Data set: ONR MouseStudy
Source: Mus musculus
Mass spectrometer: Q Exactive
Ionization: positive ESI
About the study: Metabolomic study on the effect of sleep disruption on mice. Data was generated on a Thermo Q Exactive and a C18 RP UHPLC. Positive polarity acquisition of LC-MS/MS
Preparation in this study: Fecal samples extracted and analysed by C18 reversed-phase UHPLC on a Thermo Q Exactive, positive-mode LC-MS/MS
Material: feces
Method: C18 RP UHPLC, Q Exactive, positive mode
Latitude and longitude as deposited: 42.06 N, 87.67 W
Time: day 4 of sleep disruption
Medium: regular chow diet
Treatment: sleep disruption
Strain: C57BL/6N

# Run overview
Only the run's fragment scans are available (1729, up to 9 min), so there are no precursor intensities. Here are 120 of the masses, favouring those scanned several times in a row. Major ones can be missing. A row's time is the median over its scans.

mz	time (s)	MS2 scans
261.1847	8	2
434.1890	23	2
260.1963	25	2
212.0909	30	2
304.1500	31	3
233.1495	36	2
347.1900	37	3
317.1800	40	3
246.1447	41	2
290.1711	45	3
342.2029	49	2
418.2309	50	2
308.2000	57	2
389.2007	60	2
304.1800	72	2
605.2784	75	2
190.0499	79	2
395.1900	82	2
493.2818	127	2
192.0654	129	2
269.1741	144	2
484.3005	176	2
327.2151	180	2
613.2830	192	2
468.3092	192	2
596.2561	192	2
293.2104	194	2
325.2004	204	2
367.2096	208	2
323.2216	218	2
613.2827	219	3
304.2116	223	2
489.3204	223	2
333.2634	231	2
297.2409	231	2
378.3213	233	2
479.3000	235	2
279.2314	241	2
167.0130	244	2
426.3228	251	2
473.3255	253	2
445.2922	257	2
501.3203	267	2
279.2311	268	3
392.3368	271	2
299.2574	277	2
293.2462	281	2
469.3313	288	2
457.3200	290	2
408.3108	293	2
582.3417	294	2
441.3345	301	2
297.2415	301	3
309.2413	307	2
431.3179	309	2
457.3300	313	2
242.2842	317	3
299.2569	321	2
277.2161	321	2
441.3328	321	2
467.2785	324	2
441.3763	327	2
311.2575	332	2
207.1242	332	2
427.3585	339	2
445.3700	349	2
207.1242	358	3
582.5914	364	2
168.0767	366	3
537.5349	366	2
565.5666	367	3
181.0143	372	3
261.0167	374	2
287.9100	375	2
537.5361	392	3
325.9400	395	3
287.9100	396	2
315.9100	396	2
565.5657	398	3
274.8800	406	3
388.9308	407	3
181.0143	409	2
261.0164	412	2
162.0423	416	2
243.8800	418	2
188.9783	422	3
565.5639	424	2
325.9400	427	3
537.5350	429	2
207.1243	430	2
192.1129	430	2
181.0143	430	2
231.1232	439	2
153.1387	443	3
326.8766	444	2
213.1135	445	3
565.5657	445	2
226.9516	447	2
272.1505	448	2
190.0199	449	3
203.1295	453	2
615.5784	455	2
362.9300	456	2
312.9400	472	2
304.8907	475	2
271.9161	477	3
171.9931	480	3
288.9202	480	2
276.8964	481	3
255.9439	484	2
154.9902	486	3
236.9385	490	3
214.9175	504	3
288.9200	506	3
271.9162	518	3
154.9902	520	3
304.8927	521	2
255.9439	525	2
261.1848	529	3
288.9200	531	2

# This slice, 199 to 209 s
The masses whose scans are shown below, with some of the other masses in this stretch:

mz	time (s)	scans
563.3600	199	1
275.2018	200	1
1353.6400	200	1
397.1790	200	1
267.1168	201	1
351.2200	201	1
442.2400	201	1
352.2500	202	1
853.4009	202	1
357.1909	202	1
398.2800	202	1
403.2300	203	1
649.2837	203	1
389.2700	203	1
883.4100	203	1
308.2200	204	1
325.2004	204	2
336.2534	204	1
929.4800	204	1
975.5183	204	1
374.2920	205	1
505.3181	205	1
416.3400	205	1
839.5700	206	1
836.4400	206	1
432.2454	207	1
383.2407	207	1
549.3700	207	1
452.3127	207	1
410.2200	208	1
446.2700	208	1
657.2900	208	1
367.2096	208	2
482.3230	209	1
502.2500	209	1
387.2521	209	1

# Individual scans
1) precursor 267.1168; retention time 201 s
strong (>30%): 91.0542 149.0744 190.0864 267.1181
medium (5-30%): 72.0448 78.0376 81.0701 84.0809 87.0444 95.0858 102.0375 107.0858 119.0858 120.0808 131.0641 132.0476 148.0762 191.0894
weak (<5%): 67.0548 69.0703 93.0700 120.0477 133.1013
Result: Formula candidates: C13H19N2O2S+ 0.38. Low-mass fragments fit 120.0808 C8H10N+, 119.0858 C9H11+, 107.0858 C8H11+, 95.0858 C7H11+, 91.0542 C7H7+, 87.0444 C4H7O2+, 84.0809 C5H10N+, 81.0701 C6H9+, 72.0448 C3H6NO+. Possible markers: 120.0808 (phenylalanine immonium), 91.0542 (benzyl or tropylium).

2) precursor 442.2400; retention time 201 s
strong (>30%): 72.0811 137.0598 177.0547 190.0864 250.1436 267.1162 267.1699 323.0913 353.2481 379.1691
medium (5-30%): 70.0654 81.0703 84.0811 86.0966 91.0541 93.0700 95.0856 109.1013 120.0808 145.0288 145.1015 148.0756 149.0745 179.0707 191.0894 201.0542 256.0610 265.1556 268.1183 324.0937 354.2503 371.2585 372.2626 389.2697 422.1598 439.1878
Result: Low-mass fragments fit 145.1015 C11H13+, 120.0808 C8H10N+, 109.1013 C8H13+, 95.0856 C7H11+, 93.0700 C7H9+, 91.0541 C7H7+, 86.0966 C5H12N+, 84.0811 C5H10N+, 81.0703 C6H9+, 72.0811 C4H10N+, 70.0654 C4H8N+. Possible markers: 86.0966 (leucine or isoleucine immonium).

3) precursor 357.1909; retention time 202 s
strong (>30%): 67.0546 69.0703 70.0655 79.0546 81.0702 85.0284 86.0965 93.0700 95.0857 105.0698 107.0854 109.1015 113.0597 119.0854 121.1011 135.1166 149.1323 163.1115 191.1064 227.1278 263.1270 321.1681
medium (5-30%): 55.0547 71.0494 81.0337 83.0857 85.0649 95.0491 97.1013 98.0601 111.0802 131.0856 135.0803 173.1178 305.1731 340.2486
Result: Losses from the precursor: 2 H2O to 321.1681. Low-mass fragments fit 149.1323 C11H17+, 135.1166 C10H15+, 131.0856 C10H11+, 121.1011 C9H13+, 119.0854 C9H11+, 109.1015 C8H13+, 107.0854 C8H11+, 105.0698 C8H9+, 97.1013 C7H13+, 95.0857 C7H11+, 93.0700 C7H9+, 86.0965 C5H12N+, 85.0284 C4H5O2+, 83.0857 C6H11+, 81.0702 C6H9+, 79.0546 C6H7+, 70.0655 C4H8N+, 69.0703 C5H9+, 67.0546 C5H7+, 55.0547 C4H7+. Possible markers: 86.0965 (leucine or isoleucine immonium), 70.0655 (proline immonium).

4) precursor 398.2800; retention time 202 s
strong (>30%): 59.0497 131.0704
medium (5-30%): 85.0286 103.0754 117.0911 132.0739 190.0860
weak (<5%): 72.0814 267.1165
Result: Low-mass fragments fit 85.0286 C4H5O2+, 59.0497 C3H7O+.

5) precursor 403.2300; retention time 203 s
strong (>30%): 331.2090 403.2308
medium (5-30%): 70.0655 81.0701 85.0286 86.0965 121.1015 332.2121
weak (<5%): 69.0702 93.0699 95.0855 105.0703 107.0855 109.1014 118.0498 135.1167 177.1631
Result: Likely formula C18H36O8 ([M+Na]+, ion C18H36NaO8+). This scan alone may not settle the call.
Candidates for C18H36O8 [M+Na]+, with the chance of each:
  CCC(C)COCCOCCOCCOCCOCCOCCC(=O)O: 27%
  CCCCCOCCOCCOCCOCCOCCOCCC(=O)O: 24%
  none of these: 49%
Peak formulas, by exact mass:
  m/z 69.0702 C5H9+
  m/z 81.0701 C6H9+
  m/z 85.0286 C4H5O2+
  m/z 93.0699 C7H9+
  m/z 95.0855 C7H11+
  m/z 105.0703 C8H9+
  m/z 107.0855 C8H11+
  m/z 109.1014 C8H13+
  m/z 121.1015 C9H13+
  m/z 135.1167 C10H15+
  m/z 177.1631 C13H21+
  m/z 403.2308 precursor

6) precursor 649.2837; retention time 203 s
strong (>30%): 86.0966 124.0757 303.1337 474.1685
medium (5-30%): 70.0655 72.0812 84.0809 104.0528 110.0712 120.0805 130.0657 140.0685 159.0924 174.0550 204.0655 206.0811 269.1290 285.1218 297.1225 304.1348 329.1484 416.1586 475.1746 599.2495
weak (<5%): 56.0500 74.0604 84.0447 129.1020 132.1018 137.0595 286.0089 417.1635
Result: Low-mass fragments fit 130.0657 C9H8N+, 120.0805 C8H10N+, 86.0966 C5H12N+, 84.0809 C5H10N+, 72.0812 C4H10N+, 70.0655 C4H8N+. Possible markers: 86.0966 (leucine or isoleucine immonium), 70.0655 (proline immonium).

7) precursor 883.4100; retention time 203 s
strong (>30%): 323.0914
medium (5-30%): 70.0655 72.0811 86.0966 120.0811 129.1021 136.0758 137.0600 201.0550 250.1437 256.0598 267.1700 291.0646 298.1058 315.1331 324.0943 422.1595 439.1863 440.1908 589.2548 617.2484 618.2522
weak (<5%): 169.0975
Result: Low-mass fragments fit 120.0811 C8H10N+, 86.0966 C5H12N+, 72.0811 C4H10N+, 70.0655 C4H8N+.

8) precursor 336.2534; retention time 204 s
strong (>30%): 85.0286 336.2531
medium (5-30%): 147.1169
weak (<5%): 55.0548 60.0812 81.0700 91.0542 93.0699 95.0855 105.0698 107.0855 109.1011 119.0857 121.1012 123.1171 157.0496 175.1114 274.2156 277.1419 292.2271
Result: Ion formula probably C20H34NO3+.
Peak formulas, by exact mass:
  m/z 55.0548 C4H7+
  m/z 60.0812 C3H10N+
  m/z 81.0700 C6H9+
  m/z 85.0286 C4H5O2+
  m/z 91.0542 C7H7+
  m/z 93.0699 C7H9+
  m/z 95.0855 C7H11+
  m/z 105.0698 C8H9+
  m/z 107.0855 C8H11+
  m/z 109.1011 C8H13+
  m/z 119.0857 C9H11+
  m/z 121.1012 C9H13+
  m/z 123.1171 C9H15+
  m/z 147.1169 C11H15+ (loss of C9H19NO3)
  m/z 175.1114 C12H15O+ (loss of C8H19NO2)
  m/z 274.2156 C18H28NO+ (loss of C2H6O2)
  m/z 292.2271 C18H30NO2+ (loss of C2H4O)
  m/z 336.2531 precursor

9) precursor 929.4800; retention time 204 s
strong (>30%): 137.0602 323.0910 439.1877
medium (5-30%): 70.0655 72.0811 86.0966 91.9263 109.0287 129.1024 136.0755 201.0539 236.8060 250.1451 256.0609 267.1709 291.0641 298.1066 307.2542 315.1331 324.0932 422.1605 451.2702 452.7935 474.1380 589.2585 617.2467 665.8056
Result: Low-mass fragments fit 86.0966 C5H12N+, 72.0811 C4H10N+, 70.0655 C4H8N+. Possible markers: 86.0966 (leucine or isoleucine immonium), 70.0655 (proline immonium).

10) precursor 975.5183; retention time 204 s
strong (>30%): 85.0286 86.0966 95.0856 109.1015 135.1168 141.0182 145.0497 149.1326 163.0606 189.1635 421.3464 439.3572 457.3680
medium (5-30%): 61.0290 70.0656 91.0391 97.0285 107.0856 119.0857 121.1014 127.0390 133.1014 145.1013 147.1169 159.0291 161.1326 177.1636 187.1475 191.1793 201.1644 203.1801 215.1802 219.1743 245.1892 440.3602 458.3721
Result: Low-mass fragments fit 161.1326 C12H17+, 149.1326 C11H17+, 147.1169 C11H15+, 145.1013 C11H13+, 135.1168 C10H15+, 133.1014 C10H13+, 121.1014 C9H13+, 119.0857 C9H11+, 109.1015 C8H13+, 107.0856 C8H11+, 95.0856 C7H11+, 91.0391 C3H7O3+, 86.0966 C5H12N+, 85.0286 C4H5O2+, 70.0656 C4H8N+, 61.0290 C2H5O2+. Possible markers: 86.0966 (leucine or isoleucine immonium), 70.0656 (proline immonium).

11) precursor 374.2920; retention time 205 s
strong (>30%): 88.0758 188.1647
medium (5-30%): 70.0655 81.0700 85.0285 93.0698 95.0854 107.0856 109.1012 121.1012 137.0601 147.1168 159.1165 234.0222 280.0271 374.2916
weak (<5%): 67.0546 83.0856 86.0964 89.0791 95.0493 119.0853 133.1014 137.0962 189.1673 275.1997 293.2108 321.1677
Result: Ion formula probably C20H40NO5+. This scan alone may not settle the call.
Peak formulas, by exact mass:
  m/z 67.0546 C5H7+
  m/z 70.0655 C4H8N+
  m/z 81.0700 C6H9+
  m/z 83.0856 C6H11+
  m/z 85.0285 C4H5O2+
  m/z 86.0964 C5H12N+
  m/z 88.0758 C4H10NO+
  m/z 93.0698 C7H9+
  m/z 95.0493 C6H7O+
  m/z 95.0854 C7H11+
  m/z 107.0856 C8H11+
  m/z 109.1012 C8H13+
  m/z 119.0853 C9H11+
  m/z 121.1012 C9H13+
  m/z 133.1014 C10H13+
  m/z 137.0601 C8H9O2+
  m/z 137.0962 C9H13O+
  m/z 147.1168 C11H15+
  m/z 159.1165 C12H15+
  m/z 188.1647 C10H22NO2+ (loss of C10H18O3)
  m/z 275.1997 C18H27O2+
  m/z 293.2108 C18H29O3+
  m/z 374.2916 precursor

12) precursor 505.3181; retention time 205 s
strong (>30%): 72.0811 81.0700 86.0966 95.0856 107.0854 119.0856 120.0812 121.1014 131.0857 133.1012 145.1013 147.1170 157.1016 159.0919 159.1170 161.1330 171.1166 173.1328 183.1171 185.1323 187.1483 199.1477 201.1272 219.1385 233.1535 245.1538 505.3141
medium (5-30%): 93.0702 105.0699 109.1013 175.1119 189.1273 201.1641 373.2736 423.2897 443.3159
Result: Formula candidates: C30H41N4O3+ 0.17. Losses from the precursor: C5H8O4 to 373.2736. Low-mass fragments fit 173.1328 C13H17+, 161.1330 C12H17+, 159.1170 C12H15+, 157.1016 C12H13+, 147.1170 C11H15+, 145.1013 C11H13+, 133.1012 C10H13+, 131.0857 C10H11+, 121.1014 C9H13+, 120.0812 C8H10N+, 119.0856 C9H11+, 109.1013 C8H13+, 107.0854 C8H11+, 105.0699 C8H9+, 95.0856 C7H11+, 93.0702 C7H9+, 86.0966 C5H12N+, 81.0700 C6H9+, 72.0811 C4H10N+. Possible markers: 120.0812 (phenylalanine immonium), 86.0966 (leucine or isoleucine immonium).

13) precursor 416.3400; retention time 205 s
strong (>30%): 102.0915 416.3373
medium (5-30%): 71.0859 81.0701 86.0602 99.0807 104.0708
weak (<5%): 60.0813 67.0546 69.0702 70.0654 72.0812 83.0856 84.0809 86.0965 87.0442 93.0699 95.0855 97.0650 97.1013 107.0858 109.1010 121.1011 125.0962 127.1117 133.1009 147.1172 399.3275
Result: Ion formula probably C23H46NO5+. This scan alone may not settle the call.
Peak formulas, by exact mass:
  m/z 60.0813 C3H10N+
  m/z 67.0546 C5H7+
  m/z 69.0702 C5H9+
  m/z 70.0654 C4H8N+
  m/z 71.0859 C5H11+
  m/z 72.0812 C4H10N+
  m/z 81.0701 C6H9+
  m/z 83.0856 C6H11+
  m/z 84.0809 C5H10N+
  m/z 86.0602 C4H8NO+
  m/z 86.0965 C5H12N+
  m/z 87.0442 C4H7O2+
  m/z 93.0699 C7H9+
  m/z 95.0855 C7H11+
  m/z 97.0650 C6H9O+
  m/z 97.1013 C7H13+
  m/z 99.0807 C6H11O+
  m/z 102.0915 C5H12NO+
  m/z 104.0708 C4H10NO2+
  m/z 107.0858 C8H11+
  m/z 109.1010 C8H13+
  m/z 121.1011 C9H13+
  m/z 125.0962 C8H13O+
  m/z 127.1117 C8H15O+
  m/z 133.1009 C10H13+
  m/z 147.1172 C11H15+
  m/z 416.3373 precursor

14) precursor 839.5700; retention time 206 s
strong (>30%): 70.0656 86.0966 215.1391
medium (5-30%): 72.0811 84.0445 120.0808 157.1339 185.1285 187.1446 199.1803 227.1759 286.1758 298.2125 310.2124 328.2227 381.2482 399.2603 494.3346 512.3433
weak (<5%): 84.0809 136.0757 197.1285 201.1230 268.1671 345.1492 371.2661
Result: Low-mass fragments fit 120.0808 C8H10N+, 86.0966 C5H12N+, 84.0445 C4H6NO+, 72.0811 C4H10N+, 70.0656 C4H8N+. Possible markers: 86.0966 (leucine or isoleucine immonium), 70.0656 (proline immonium).

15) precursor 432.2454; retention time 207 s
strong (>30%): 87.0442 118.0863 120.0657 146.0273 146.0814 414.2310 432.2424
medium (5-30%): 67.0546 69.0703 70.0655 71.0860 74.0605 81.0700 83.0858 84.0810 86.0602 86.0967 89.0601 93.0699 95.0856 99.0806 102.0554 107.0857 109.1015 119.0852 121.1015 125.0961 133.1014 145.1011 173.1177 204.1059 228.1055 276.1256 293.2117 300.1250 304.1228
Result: Low-mass fragments fit 146.0814 C6H12NO3+, 145.1011 C11H13+, 133.1014 C10H13+, 121.1015 C9H13+, 120.0657 C4H10NO3+, 119.0852 C9H11+, 118.0863 C5H12NO2+, 109.1015 C8H13+, 107.0857 C8H11+, 102.0554 C4H8NO2+, 95.0856 C7H11+, 93.0699 C7H9+, 89.0601 C4H9O2+, 87.0442 C4H7O2+, 86.0967 C5H12N+, 86.0602 C4H8NO+, 84.0810 C5H10N+, 83.0858 C6H11+, 81.0700 C6H9+, 74.0605 C3H8NO+, 71.0860 C5H11+, 70.0655 C4H8N+, 69.0703 C5H9+, 67.0546 C5H7+. Possible markers: 86.0967 (leucine or isoleucine immonium), 84.0810 (lysine or pipecolate immonium), 70.0655 (proline immonium).

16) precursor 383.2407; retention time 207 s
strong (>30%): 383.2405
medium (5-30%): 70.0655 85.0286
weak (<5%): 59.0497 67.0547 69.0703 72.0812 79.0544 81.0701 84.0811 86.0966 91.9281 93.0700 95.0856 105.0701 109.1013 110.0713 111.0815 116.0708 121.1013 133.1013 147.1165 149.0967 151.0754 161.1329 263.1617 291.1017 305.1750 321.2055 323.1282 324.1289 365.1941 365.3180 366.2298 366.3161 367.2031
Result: Ion formula probably C17H31N6O4+. This spectrum alone may not be enough to confirm it.
Peak formulas, by exact mass:
  m/z 59.0497 C3H7O+
  m/z 67.0547 C5H7+
  m/z 69.0703 C5H9+
  m/z 70.0655 C4H8N+
  m/z 72.0812 C4H10N+
  m/z 79.0544 C6H7+
  m/z 81.0701 C6H9+
  m/z 84.0811 C5H10N+
  m/z 85.0286 C4H5O2+
  m/z 86.0966 C5H12N+
  m/z 93.0700 C7H9+
  m/z 95.0856 C7H11+
  m/z 105.0701 C8H9+
  m/z 109.1013 C8H13+
  m/z 110.0713 C5H8N3+
  m/z 111.0815 C7H11O+
  m/z 116.0708 C5H10NO2+
  m/z 121.1013 C9H13+
  m/z 133.1013 C10H13+
  m/z 147.1165 C11H15+
  m/z 149.0967 C10H13O+
  m/z 151.0754 C9H11O2+
  m/z 161.1329 C12H17+
  m/z 263.1617 C12H19N6O+ (loss of C5H12O3)
  m/z 383.2405 precursor

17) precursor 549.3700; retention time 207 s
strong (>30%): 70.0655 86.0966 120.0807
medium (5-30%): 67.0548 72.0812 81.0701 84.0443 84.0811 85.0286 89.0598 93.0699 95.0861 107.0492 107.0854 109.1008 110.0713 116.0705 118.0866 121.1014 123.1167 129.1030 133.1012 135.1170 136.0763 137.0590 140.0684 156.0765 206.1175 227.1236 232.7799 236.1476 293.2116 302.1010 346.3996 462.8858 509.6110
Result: Low-mass fragments fit 135.1170 C10H15+, 133.1012 C10H13+, 129.1030 C6H13N2O+, 123.1167 C9H15+, 121.1014 C9H13+, 120.0807 C8H10N+, 118.0866 C5H12NO2+, 116.0705 C5H10NO2+, 109.1008 C8H13+, 107.0854 C8H11+, 95.0861 C7H11+, 93.0699 C7H9+, 89.0598 C4H9O2+, 86.0966 C5H12N+, 85.0286 C4H5O2+, 84.0811 C5H10N+, 84.0443 C4H6NO+, 81.0701 C6H9+, 72.0812 C4H10N+, 70.0655 C4H8N+, 67.0548 C5H7+. Possible markers: 120.0807 (phenylalanine immonium), 86.0966 (leucine or isoleucine immonium), 84.0811 (lysine or pipecolate immonium).

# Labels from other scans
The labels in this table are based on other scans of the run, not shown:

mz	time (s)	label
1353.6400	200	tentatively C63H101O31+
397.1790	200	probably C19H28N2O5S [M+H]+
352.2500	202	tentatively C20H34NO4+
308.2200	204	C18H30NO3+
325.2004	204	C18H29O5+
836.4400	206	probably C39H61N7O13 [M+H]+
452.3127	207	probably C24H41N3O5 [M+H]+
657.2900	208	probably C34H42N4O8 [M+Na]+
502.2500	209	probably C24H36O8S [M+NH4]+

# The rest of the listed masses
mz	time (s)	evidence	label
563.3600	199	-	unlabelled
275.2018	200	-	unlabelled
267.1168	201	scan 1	unlabelled
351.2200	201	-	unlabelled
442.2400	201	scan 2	unlabelled
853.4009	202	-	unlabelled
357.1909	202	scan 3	unlabelled
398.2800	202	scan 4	unlabelled
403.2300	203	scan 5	probably C18H36O8 [M+Na]+
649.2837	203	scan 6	unlabelled
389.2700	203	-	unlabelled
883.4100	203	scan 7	unlabelled
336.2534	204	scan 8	tentatively C20H34NO3+
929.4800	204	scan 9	unlabelled
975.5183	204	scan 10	unlabelled
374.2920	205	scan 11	tentatively C20H40NO5+
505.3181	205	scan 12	unlabelled
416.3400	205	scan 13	tentatively C23H46NO5+
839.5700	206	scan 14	unlabelled
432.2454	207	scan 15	unlabelled
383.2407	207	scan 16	tentatively C17H31N6O4+
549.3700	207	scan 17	unlabelled
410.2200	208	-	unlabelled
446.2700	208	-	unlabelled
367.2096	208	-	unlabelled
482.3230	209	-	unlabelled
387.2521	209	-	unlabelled